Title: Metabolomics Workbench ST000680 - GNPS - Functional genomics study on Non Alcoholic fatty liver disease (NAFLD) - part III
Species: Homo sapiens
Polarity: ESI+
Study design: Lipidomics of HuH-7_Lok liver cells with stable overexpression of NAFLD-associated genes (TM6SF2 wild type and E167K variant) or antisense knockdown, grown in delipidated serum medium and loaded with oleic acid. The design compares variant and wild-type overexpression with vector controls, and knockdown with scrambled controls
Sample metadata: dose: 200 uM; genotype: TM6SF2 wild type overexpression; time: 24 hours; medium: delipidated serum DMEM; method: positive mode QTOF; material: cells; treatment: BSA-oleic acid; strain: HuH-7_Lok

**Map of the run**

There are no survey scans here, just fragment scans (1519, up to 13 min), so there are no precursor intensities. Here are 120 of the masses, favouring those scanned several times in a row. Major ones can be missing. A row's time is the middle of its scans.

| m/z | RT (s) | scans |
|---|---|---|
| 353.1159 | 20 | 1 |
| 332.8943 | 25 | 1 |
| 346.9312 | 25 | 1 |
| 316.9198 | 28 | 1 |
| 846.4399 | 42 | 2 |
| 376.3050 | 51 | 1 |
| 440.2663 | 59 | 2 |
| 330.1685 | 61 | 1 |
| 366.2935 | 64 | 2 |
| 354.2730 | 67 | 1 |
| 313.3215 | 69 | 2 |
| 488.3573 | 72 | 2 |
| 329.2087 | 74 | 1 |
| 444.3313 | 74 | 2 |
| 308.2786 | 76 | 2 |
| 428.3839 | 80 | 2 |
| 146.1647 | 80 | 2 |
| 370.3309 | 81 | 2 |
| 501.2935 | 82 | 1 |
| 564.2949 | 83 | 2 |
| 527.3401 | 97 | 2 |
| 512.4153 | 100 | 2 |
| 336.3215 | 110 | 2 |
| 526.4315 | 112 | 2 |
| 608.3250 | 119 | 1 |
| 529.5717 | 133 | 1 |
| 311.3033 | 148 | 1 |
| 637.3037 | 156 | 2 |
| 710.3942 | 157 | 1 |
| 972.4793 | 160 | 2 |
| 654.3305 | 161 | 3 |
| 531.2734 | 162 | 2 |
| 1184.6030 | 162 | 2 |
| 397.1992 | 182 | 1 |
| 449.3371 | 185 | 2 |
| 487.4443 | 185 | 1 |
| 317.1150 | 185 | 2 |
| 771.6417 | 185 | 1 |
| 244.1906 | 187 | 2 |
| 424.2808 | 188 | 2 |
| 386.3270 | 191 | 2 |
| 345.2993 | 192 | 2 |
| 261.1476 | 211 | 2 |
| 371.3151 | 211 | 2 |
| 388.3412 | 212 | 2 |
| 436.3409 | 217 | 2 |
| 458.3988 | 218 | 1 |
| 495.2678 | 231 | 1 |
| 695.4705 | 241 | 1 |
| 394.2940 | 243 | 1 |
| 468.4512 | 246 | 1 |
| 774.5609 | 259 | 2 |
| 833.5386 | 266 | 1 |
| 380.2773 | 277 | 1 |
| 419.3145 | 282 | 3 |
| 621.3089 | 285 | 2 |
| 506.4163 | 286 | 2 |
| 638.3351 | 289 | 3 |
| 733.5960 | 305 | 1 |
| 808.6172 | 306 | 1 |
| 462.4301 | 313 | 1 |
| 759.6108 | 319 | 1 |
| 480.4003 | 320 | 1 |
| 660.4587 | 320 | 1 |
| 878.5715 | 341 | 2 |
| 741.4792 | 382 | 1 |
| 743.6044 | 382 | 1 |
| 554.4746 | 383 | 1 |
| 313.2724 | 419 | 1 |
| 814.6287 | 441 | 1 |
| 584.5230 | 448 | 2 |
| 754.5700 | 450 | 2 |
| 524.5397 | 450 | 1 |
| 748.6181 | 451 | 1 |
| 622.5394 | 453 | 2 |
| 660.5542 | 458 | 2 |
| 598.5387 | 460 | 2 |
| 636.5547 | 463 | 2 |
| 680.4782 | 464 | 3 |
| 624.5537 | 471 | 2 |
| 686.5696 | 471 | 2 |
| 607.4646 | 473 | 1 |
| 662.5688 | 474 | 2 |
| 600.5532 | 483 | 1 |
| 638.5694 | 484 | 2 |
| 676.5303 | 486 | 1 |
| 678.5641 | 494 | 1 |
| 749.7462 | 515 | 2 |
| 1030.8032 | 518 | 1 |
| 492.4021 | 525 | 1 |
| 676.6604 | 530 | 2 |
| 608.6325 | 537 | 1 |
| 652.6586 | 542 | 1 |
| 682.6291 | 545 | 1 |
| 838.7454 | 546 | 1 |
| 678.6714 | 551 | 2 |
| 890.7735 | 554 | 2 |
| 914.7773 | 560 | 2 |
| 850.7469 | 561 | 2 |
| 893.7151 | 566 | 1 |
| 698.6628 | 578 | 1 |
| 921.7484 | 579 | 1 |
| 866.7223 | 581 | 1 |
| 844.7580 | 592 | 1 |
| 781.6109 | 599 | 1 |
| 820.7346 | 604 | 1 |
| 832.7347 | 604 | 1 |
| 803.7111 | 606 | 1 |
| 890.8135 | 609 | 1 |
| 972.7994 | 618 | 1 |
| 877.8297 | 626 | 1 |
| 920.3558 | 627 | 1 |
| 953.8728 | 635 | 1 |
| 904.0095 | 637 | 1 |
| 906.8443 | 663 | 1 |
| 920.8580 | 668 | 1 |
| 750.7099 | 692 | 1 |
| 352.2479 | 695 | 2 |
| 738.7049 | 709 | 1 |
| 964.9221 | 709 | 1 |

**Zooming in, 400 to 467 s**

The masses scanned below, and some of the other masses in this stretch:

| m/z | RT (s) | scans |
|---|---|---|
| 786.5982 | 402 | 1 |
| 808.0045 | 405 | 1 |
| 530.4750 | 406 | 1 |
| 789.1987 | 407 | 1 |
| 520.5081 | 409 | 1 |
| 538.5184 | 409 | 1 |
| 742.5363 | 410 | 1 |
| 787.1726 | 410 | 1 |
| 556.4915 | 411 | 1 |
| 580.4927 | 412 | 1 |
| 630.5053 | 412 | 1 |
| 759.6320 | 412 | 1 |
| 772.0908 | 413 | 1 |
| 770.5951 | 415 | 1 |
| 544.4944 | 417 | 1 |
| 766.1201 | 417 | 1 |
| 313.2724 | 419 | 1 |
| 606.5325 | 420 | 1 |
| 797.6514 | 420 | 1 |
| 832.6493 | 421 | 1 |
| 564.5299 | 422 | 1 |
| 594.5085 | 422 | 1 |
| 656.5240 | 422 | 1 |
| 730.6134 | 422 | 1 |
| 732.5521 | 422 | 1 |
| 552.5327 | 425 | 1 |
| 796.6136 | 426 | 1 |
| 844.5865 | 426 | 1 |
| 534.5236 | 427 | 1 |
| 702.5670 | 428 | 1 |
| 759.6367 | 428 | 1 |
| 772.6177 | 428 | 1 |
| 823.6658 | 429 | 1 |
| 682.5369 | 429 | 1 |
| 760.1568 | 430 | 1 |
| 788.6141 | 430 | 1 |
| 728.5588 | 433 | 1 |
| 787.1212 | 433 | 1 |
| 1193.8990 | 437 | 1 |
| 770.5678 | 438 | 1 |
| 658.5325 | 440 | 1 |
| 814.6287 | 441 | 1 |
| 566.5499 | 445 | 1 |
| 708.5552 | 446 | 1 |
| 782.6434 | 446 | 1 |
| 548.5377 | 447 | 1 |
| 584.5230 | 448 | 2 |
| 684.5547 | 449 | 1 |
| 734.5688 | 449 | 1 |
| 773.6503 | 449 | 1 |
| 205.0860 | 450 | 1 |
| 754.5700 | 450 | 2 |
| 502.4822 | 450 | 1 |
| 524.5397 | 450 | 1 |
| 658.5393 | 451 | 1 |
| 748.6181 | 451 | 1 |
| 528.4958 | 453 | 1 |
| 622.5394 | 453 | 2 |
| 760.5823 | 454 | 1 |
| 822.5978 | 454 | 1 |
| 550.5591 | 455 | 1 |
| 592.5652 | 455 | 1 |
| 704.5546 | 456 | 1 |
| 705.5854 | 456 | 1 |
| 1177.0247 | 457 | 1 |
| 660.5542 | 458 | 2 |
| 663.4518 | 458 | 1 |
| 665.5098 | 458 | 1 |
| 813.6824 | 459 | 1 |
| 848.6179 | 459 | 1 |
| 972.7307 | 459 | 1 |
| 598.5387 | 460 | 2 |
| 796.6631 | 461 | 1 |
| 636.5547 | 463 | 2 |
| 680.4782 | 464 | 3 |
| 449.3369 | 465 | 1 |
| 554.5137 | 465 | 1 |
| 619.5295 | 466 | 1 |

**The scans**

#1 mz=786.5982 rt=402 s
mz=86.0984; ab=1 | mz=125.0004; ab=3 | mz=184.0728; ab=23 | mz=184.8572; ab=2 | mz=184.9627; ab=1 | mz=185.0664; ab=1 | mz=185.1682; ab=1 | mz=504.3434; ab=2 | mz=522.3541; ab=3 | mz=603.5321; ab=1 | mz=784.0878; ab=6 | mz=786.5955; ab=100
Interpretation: Fragments are those of a phosphatidylcholine. Mass fits PC 36:2, C44H84NO8P, as [M+H]+.
Peak formulas, by exact mass:
125.0004: C2H6O4P+
184.0728: C5H15NO4P+
504.3434: C26H51NO6P+
522.3541: C26H53NO7P+
786.5955: precursor

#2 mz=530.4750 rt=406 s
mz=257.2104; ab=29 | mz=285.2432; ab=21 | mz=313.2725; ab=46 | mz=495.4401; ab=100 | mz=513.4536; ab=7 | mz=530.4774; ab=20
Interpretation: DG 28:0, C31H60O5, [M+NH4]+; diacylglycerol by its class-specific fragments.
Peak formulas, by exact mass:
257.2104: C15H29O3+
285.2432: C17H33O3+
313.2725: C19H37O3+
495.4401: C31H59O4+ (H2O + NH3 lost)
513.4536: C31H61O5+ (NH3 lost)
530.4774: precursor

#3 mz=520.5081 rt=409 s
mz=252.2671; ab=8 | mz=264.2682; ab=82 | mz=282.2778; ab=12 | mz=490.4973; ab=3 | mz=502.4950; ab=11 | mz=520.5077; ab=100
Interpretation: The ion is C34H66NO2+.
Peak formulas, by exact mass:
252.2671: C17H34N+
264.2682: C18H34N+
282.2778: C18H36NO+
502.4950: C34H64NO+ (H2O lost)
520.5077: precursor

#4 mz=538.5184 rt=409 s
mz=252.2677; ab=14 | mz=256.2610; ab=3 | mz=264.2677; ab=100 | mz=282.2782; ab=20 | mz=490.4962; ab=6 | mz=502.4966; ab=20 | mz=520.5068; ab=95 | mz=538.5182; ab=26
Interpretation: ceramide; Cer 18:1;O2/16:0; C34H67NO3; [M+H]+. Double-bond positions are not determined.
Peak formulas, by exact mass:
252.2677: C17H34N+
264.2677: C18H34N+
282.2782: C18H36NO+
490.4962: C33H64NO+ (CH4O2 lost)
502.4966: C34H64NO+ (2 H2O lost)
520.5068: C34H66NO2+ (H2O lost)
538.5182: precursor

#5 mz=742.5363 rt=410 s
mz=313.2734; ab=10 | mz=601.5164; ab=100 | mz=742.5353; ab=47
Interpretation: The ion is C41H77NO8P+.
Peak formulas, by exact mass:
313.2734: C19H37O3+
601.5164: C39H69O4+ (C2H8NO4P lost)
742.5353: precursor

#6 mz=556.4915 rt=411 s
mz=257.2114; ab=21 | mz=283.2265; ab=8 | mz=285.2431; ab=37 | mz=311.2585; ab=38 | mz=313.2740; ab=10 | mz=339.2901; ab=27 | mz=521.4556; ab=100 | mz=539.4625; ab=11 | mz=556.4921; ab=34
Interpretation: Lipid: DG 30:1 (C33H62O5, [M+NH4]+).
Peak formulas, by exact mass:
257.2114: C15H29O3+
283.2265: C17H31O3+
285.2431: C17H33O3+
311.2585: C19H35O3+
313.2740: C19H37O3+
339.2901: C21H39O3+
521.4556: C33H61O4+ (H2O + NH3 lost)
556.4921: precursor

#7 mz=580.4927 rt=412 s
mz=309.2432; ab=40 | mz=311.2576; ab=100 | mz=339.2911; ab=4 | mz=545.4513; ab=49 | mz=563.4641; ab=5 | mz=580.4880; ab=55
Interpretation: Lipid: DG 16:1_16:2 (C35H62O5, [M+NH4]+). Double-bond positions are not determined.
Peak formulas, by exact mass:
309.2432: C19H33O3+
311.2576: C19H35O3+
563.4641: C35H63O5+ (NH3 lost)
580.4880: precursor

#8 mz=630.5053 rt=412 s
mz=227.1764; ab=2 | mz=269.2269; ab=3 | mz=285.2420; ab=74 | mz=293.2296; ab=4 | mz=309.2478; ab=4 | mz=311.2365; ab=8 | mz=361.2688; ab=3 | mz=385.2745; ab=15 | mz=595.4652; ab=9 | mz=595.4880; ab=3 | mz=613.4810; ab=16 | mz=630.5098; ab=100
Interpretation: Likely formula C39H64O5 ([M+NH4]+, ion C39H68NO5+). Class: Glycerolipids.
Peak formulas, by exact mass:
285.2420: C17H33O3+
311.2365: C22H31O+
385.2745: C25H37O3+
613.4810: C39H65O5+ (NH3 lost)
630.5098: precursor

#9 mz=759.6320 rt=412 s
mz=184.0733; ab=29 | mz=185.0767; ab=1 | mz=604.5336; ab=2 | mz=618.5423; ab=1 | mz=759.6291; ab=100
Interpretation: [M+H]+ of SM 38:1;O2, C43H87N2O6P (rule-based lipid annotation). Only the total of carbons and double bonds is known.
Peak formulas, by exact mass:
184.0733: C5H15NO4P+
759.6291: precursor

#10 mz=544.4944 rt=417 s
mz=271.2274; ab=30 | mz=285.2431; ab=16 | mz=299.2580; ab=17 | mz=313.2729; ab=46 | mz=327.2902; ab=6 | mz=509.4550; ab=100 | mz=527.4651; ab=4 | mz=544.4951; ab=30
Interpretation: Lipid: DG 29:0 (C32H62O5, [M+NH4]+). Only the total of carbons and double bonds is known.
Peak formulas, by exact mass:
271.2274: C16H31O3+
285.2431: C17H33O3+
299.2580: C18H35O3+
313.2729: C19H37O3+
327.2902: C20H39O3+
509.4550: C32H61O4+ (H2O + NH3 lost)
527.4651: C32H63O5+ (NH3 lost)
544.4951: precursor

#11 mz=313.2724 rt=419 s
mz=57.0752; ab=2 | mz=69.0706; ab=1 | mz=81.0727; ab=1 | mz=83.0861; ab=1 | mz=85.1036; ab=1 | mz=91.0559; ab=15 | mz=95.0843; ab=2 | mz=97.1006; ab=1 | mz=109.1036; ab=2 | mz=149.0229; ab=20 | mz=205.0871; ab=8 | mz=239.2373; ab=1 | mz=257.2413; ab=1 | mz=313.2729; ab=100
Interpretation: By mass alone: 97.1006 C7H13+, 83.0861 C6H11+. Formula: undetermined. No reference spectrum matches.

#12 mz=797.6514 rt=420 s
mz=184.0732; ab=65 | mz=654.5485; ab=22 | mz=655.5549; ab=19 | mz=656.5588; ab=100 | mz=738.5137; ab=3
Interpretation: Best ion formula, uncertain: C46H90N2O6P+.
Peak formulas, by exact mass:
184.0732: C5H15NO4P+

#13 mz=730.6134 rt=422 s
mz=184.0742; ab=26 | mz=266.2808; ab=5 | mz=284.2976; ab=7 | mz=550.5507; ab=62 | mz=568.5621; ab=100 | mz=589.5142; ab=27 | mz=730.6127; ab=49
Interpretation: Best ion formula, uncertain: C42H84NO8+. This scan alone may not settle the call.

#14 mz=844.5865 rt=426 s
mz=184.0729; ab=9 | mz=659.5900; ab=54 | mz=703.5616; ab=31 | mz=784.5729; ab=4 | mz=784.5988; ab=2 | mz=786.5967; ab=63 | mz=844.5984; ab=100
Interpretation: Best ion formula, uncertain: C49H83NO8P+.

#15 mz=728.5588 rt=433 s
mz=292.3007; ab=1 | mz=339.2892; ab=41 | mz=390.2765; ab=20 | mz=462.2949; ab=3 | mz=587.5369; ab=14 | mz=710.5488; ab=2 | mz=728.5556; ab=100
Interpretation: Tentatively the lipid PE O-36:3 (C41H78NO7P, [M+H]+).
Peak formulas, by exact mass:
339.2892: C21H39O3+
390.2765: C20H41NO4P+
462.2949: C23H45NO6P+
587.5369: C39H71O3+ (C2H8NO4P lost)
728.5556: precursor

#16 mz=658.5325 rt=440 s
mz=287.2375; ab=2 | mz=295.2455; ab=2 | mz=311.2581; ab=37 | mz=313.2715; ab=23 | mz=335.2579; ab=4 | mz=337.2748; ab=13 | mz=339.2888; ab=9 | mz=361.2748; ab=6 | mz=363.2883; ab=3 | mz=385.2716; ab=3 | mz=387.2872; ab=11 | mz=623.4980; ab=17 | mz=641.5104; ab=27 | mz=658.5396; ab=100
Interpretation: Precursor loses NH3 to 641.5104, H2O + NH3 to 623.4980. Tentative formulas, best first: C36H72N3O7+, score 0.11. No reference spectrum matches.

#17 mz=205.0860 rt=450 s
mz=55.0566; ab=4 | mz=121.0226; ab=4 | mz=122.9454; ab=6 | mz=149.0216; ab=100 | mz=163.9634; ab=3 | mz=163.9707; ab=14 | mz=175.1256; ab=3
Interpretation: Best ion formula, uncertain: C12H13O3+. This scan alone may not settle the call. Much of the strong signal is not assigned to this ion.

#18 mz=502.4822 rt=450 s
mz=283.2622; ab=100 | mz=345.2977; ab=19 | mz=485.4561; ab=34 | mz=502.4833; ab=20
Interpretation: Likely formula C30H60O4 ([M+NH4]+, ion C30H64NO4+). Much of the strong signal is not assigned to this ion.

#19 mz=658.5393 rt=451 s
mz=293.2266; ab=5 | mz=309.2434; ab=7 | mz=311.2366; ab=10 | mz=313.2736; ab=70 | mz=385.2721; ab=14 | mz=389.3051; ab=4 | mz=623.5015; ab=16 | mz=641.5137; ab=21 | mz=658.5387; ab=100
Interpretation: diacylglycerol; DG 16:0_22:6; C41H68O5; [M+NH4]+.
Peak formulas, by exact mass:
293.2266: C22H29+
309.2434: C19H33O3+
311.2366: C22H31O+
313.2736: C19H37O3+
385.2721: C25H37O3+
389.3051: C25H41O3+
623.5015: C41H67O4+ (H2O + NH3 lost)
641.5137: C41H69O5+ (NH3 lost)
658.5387: precursor

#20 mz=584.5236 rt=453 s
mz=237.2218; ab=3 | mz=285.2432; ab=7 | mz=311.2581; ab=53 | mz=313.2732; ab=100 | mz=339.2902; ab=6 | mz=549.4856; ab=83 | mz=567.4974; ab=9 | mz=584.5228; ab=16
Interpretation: diacylglycerol; DG 16:0_16:1; C35H66O5; [M+NH4]+. Chain lengths come from the fragments; sn-positions and double-bond positions are open.
Peak formulas, by exact mass:
285.2432: C17H33O3+
311.2581: C19H35O3+
313.2732: C19H37O3+
339.2902: C21H39O3+
549.4856: C35H65O4+ (H2O + NH3 lost)
567.4974: C35H67O5+ (NH3 lost)
584.5228: precursor

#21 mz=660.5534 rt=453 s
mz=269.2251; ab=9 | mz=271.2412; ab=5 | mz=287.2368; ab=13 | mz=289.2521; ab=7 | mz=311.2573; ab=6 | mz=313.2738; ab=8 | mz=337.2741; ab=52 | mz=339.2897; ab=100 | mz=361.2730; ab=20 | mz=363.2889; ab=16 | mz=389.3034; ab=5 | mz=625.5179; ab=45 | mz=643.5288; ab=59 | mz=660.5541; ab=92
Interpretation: Lipid: DG 38:5 (C41H70O5, [M+NH4]+).
Peak formulas, by exact mass:
269.2251: C20H29+
271.2412: C20H31+
287.2368: C20H31O+
289.2521: C20H33O+
311.2573: C19H35O3+
313.2738: C19H37O3+
337.2741: C21H37O3+
339.2897: C21H39O3+
361.2730: C23H37O3+
363.2889: C23H39O3+
389.3034: C25H41O3+
625.5179: C41H69O4+ (H2O + NH3 lost)
643.5288: C41H71O5+ (NH3 lost)
660.5541: precursor

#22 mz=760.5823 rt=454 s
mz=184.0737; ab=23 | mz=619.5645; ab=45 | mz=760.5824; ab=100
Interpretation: The ion is C42H83NO8P+. Class: Glycerophospholipids.
Peak formulas, by exact mass:
184.0737: C5H15NO4P+
619.5645: C40H75O4+ (C2H8NO4P lost)
760.5824: precursor

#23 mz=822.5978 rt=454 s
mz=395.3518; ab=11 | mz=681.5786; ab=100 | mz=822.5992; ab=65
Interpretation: The ion is C47H85NO8P+.

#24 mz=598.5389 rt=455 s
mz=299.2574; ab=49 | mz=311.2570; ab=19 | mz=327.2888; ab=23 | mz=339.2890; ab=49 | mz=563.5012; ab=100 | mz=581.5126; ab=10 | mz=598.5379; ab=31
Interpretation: diacylglycerol; DG 33:1; C36H68O5; [M+NH4]+. Only the total of carbons and double bonds is known.
Peak formulas, by exact mass:
299.2574: C18H35O3+
311.2570: C19H35O3+
327.2888: C20H39O3+
339.2890: C21H39O3+
563.5012: C36H67O4+ (H2O + NH3 lost)
581.5126: C36H69O5+ (NH3 lost)
598.5379: precursor

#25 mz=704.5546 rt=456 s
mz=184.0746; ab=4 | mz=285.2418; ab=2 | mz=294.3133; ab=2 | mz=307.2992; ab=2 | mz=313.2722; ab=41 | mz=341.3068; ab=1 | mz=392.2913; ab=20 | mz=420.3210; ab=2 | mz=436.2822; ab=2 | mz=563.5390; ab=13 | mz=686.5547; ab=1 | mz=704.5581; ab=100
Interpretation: The ion is C39H79NO7P+.
Peak formulas, by exact mass:
285.2418: C17H33O3+
307.2992: C21H39O+
313.2722: C19H37O3+
392.2913: C20H43NO4P+
436.2822: C21H43NO6P+
563.5390: C37H71O3+ (C2H8NO4P lost)
704.5581: precursor

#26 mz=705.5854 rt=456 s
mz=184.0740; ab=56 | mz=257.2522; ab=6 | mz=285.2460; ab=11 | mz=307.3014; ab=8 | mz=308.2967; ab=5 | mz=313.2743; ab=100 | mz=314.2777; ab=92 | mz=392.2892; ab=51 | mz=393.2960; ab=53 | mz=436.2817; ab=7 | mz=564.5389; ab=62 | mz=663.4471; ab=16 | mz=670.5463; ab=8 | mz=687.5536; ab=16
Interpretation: sphingomyelin; SM 34:0;O2; C39H81N2O6P; [M+H]+. Sum composition; the individual chains are not resolved.
Peak formulas, by exact mass:
184.0740: C5H15NO4P+
307.3014: C21H39O+
308.2967: C20H38NO+
313.2743: C19H37O3+
436.2817: C21H43NO6P+

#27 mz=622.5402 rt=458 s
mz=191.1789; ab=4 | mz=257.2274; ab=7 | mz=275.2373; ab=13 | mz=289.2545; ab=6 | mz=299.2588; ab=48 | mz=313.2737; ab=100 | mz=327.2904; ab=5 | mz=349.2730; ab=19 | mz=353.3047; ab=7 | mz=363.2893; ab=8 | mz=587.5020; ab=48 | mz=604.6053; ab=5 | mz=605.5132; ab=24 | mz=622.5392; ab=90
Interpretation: DG 35:3, C38H68O5, [M+NH4]+; diacylglycerol by its class-specific fragments.
Peak formulas, by exact mass:
191.1789: C14H23+
257.2274: C19H29+
275.2373: C19H31O+
289.2545: C20H33O+
299.2588: C18H35O3+
313.2737: C19H37O3+
327.2904: C20H39O3+
349.2730: C22H37O3+
353.3047: C22H41O3+
363.2893: C23H39O3+
587.5020: C38H67O4+ (H2O + NH3 lost)
605.5132: C38H69O5+ (NH3 lost)
622.5392: precursor

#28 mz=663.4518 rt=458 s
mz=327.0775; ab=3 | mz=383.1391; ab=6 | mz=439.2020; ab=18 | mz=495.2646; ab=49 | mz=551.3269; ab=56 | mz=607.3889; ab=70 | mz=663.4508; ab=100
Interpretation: Level 2: Tris(2,4-di-tert-butylphenyl)phosphate | C42H63O4P | [M+H]+ | CC(C)(C)c1ccc(OP(=O)(Oc2ccc(C(C)(C)C)cc2C(C)(C)C)Oc2ccc(C(C)(C)C)cc2C(C)(C)C)c(C(C)(C)C)c1 Stereochemistry is not determined.
Peak formulas, by exact mass:
383.1391: C22H24O4P+
439.2020: C26H32O4P+
495.2646: C30H40O4P+ (C12H24 lost)
551.3269: C34H48O4P+ (C8H16 lost)
607.3889: C38H56O4P+ (C4H8 lost)
663.4508: precursor

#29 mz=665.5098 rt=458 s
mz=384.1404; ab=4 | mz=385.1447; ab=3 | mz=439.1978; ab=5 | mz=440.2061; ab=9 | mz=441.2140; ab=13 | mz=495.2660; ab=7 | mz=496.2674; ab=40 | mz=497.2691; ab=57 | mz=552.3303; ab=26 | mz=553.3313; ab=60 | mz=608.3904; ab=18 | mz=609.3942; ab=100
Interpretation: Elutes with scan 21, and the two masses fit one molecule, C41H70O5, as [M+NH4]+ there and [M+Na]+ here. That would make the ion C41H70NaO5+.

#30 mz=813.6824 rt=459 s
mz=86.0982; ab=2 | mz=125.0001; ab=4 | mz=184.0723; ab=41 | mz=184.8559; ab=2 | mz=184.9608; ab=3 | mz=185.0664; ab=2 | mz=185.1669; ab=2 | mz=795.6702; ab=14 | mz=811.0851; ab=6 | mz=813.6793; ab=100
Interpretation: Level 3: SM 42:2;O2 | C47H93N2O6P | [M+H]+. Sum composition; the individual chains are not resolved.
Peak formulas, by exact mass:
125.0001: C2H6O4P+
184.0723: C5H15NO4P+
795.6702: C47H92N2O5P+ (H2O lost)
813.6793: precursor

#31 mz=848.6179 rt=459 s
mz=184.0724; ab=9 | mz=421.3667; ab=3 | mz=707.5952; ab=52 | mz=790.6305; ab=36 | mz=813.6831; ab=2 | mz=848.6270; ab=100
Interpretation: Level 4: C49H87NO8P+.
Peak formulas, by exact mass:
184.0724: C5H15NO4P+
421.3667: C27H49O3+

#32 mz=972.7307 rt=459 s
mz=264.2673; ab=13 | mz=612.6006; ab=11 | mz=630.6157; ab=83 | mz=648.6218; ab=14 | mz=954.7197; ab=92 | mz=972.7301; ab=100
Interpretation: Tentatively the lipid Hex2Cer 42:2;O2 (C54H101NO13, [M+H]+).
Peak formulas, by exact mass:
264.2673: C18H34N+
630.6157: C42H80NO2+
954.7197: C54H100NO12+ (H2O lost)
972.7301: precursor

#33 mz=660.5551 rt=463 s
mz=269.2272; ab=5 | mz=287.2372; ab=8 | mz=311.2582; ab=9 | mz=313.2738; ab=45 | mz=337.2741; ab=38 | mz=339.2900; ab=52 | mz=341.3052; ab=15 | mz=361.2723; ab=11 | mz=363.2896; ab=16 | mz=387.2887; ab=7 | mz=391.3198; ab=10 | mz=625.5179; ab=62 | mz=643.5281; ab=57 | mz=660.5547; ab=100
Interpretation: DG 38:5, C41H70O5, [M+NH4]+; diacylglycerol by its class-specific fragments. Only the total of carbons and double bonds is known.
Peak formulas, by exact mass:
269.2272: C20H29+
287.2372: C20H31O+
311.2582: C19H35O3+
313.2738: C19H37O3+
337.2741: C21H37O3+
339.2900: C21H39O3+
341.3052: C21H41O3+
361.2723: C23H37O3+
363.2896: C23H39O3+
387.2887: C25H39O3+
391.3198: C25H43O3+
625.5179: C41H69O4+ (H2O + NH3 lost)
643.5281: C41H71O5+ (NH3 lost)
660.5547: precursor

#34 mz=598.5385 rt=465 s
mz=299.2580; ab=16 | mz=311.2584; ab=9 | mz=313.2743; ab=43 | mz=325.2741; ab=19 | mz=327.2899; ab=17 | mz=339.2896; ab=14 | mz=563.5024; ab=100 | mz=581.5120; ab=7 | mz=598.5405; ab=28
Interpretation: [M+NH4]+ of DG 33:1, C36H68O5 (rule-based lipid annotation).
Peak formulas, by exact mass:
299.2580: C18H35O3+
311.2584: C19H35O3+
313.2743: C19H37O3+
325.2741: C20H37O3+
327.2899: C20H39O3+
339.2896: C21H39O3+
563.5024: C36H67O4+ (H2O + NH3 lost)
581.5120: C36H69O5+ (NH3 lost)
598.5405: precursor

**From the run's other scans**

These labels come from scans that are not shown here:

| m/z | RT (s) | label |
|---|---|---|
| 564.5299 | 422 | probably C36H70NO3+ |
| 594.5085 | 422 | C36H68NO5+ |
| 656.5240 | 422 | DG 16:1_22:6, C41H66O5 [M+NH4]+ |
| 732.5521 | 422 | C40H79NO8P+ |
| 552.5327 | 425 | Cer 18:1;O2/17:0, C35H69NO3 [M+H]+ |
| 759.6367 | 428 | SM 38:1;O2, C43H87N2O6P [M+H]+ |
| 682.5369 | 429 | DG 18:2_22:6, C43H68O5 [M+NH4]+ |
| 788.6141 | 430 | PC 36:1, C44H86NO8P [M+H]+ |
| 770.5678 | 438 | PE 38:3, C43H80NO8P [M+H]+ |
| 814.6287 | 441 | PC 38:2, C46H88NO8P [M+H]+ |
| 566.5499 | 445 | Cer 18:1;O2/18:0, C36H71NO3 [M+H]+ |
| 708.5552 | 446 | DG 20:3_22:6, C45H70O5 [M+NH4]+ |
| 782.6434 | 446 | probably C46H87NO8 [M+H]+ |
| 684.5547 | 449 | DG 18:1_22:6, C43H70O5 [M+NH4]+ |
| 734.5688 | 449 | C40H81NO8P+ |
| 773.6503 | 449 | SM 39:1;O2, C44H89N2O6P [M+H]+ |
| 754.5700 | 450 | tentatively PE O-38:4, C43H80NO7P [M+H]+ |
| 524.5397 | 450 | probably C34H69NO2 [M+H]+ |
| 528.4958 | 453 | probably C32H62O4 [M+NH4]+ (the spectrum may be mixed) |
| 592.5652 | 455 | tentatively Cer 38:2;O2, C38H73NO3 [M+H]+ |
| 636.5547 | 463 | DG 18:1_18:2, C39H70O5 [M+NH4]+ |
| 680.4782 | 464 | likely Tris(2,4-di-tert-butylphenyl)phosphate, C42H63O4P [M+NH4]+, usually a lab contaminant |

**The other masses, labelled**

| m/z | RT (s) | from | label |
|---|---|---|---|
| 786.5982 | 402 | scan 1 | PC 36:2, C44H84NO8P [M+H]+ |
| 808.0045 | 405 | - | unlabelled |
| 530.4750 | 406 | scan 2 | DG 28:0, C31H60O5 [M+NH4]+ |
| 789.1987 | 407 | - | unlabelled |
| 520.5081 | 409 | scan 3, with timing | probably [M+H-H2O]+ of the molecule that gives 538.5184 (Cer 18:1;O2/16:0) |
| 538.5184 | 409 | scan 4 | Cer 18:1;O2/16:0, C34H67NO3 [M+H]+ |
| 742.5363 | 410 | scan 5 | C41H77NO8P+ |
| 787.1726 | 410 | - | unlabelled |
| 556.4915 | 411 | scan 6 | DG 30:1, C33H62O5 [M+NH4]+ |
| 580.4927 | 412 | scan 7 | DG 16:1_16:2, C35H62O5 [M+NH4]+ |
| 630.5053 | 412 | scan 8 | probably C39H64O5 [M+NH4]+ |
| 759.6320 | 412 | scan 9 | SM 38:1;O2, C43H87N2O6P [M+H]+ |
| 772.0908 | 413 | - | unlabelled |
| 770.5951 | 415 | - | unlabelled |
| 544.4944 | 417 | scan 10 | DG 29:0, C32H62O5 [M+NH4]+ |
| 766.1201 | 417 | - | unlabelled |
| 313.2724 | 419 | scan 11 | unlabelled |
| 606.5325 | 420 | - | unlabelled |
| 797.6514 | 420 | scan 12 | tentatively C46H90N2O6P+ |
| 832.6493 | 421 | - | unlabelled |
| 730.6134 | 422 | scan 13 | tentatively C42H84NO8+ |
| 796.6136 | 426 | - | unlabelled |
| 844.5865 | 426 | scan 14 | tentatively C49H83NO8P+ |
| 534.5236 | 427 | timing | probably [M+H-H2O]+ of the molecule that gives 552.5327 (Cer 18:1;O2/17:0) |
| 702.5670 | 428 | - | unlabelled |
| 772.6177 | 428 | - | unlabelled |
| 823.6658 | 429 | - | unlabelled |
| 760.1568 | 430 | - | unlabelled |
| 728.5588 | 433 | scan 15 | tentatively PE O-36:3, C41H78NO7P [M+H]+ |
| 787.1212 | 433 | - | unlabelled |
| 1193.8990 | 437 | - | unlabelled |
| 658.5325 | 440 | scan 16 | unlabelled |
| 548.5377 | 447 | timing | probably [M+H-H2O]+ of the molecule that gives 566.5499 (Cer 18:1;O2/18:0) |
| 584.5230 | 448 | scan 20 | DG 16:0_16:1, C35H66O5 [M+NH4]+ |
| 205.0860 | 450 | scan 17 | tentatively C12H13O3+ (the spectrum may be mixed) |
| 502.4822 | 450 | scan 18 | probably C30H60O4 [M+NH4]+ (the spectrum may be mixed) |
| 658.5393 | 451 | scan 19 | DG 16:0_22:6, C41H68O5 [M+NH4]+ |
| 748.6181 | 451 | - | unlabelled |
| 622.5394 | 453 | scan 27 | DG 35:3, C38H68O5 [M+NH4]+ |
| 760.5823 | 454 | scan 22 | C42H83NO8P+ |
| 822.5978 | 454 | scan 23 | probably C47H85NO8P+ |
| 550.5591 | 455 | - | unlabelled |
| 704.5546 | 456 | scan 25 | C39H79NO7P+ |
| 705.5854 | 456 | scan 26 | SM 34:0;O2, C39H81N2O6P [M+H]+ |
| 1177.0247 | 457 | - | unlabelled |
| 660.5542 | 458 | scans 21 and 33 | DG 38:5, C41H70O5 [M+NH4]+ |
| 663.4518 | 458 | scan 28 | putatively Tris(2,4-di-tert-butylphenyl)phosphate, C42H63O4P [M+H]+, usually a lab contaminant |
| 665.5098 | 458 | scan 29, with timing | probably [M+Na]+ of the molecule that gives 660.5542 (DG 38:5) |
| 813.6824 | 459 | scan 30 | SM 42:2;O2, C47H93N2O6P [M+H]+ |
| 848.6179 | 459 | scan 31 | C49H87NO8P+ |
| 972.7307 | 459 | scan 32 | tentatively Hex2Cer 42:2;O2, C54H101NO13 [M+H]+ |
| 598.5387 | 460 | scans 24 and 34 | DG 33:1, C36H68O5 [M+NH4]+ |
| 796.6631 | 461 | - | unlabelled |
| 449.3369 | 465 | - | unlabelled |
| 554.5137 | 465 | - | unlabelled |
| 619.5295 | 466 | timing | probably [M+H]+ of the molecule that gives 636.5547 (DG 18:1_18:2) |

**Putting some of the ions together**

- At 409 s, 2 masses probably come from one molecule, Cer 18:1;O2/16:0 (C34H67NO3): 538.5184 [M+H]+ and 520.5081 [M+H-H2O]+.
- At 425 s, 2 masses probably come from one molecule, Cer 18:1;O2/17:0 (C35H69NO3): 552.5327 [M+H]+ and 534.5236 [M+H-H2O]+.
- At 445 s, 2 masses probably come from one molecule, Cer 18:1;O2/18:0 (C36H71NO3): 566.5499 [M+H]+ and 548.5377 [M+H-H2O]+.
- At 458 s, 2 masses probably come from one molecule, DG 38:5 (C41H70O5): 660.5542 [M+NH4]+ and 665.5098 [M+Na]+.
- At 463 s, 2 masses probably come from one molecule, DG 18:1_18:2 (C39H70O5): 636.5547 [M+NH4]+ and 619.5295 [M+H]+.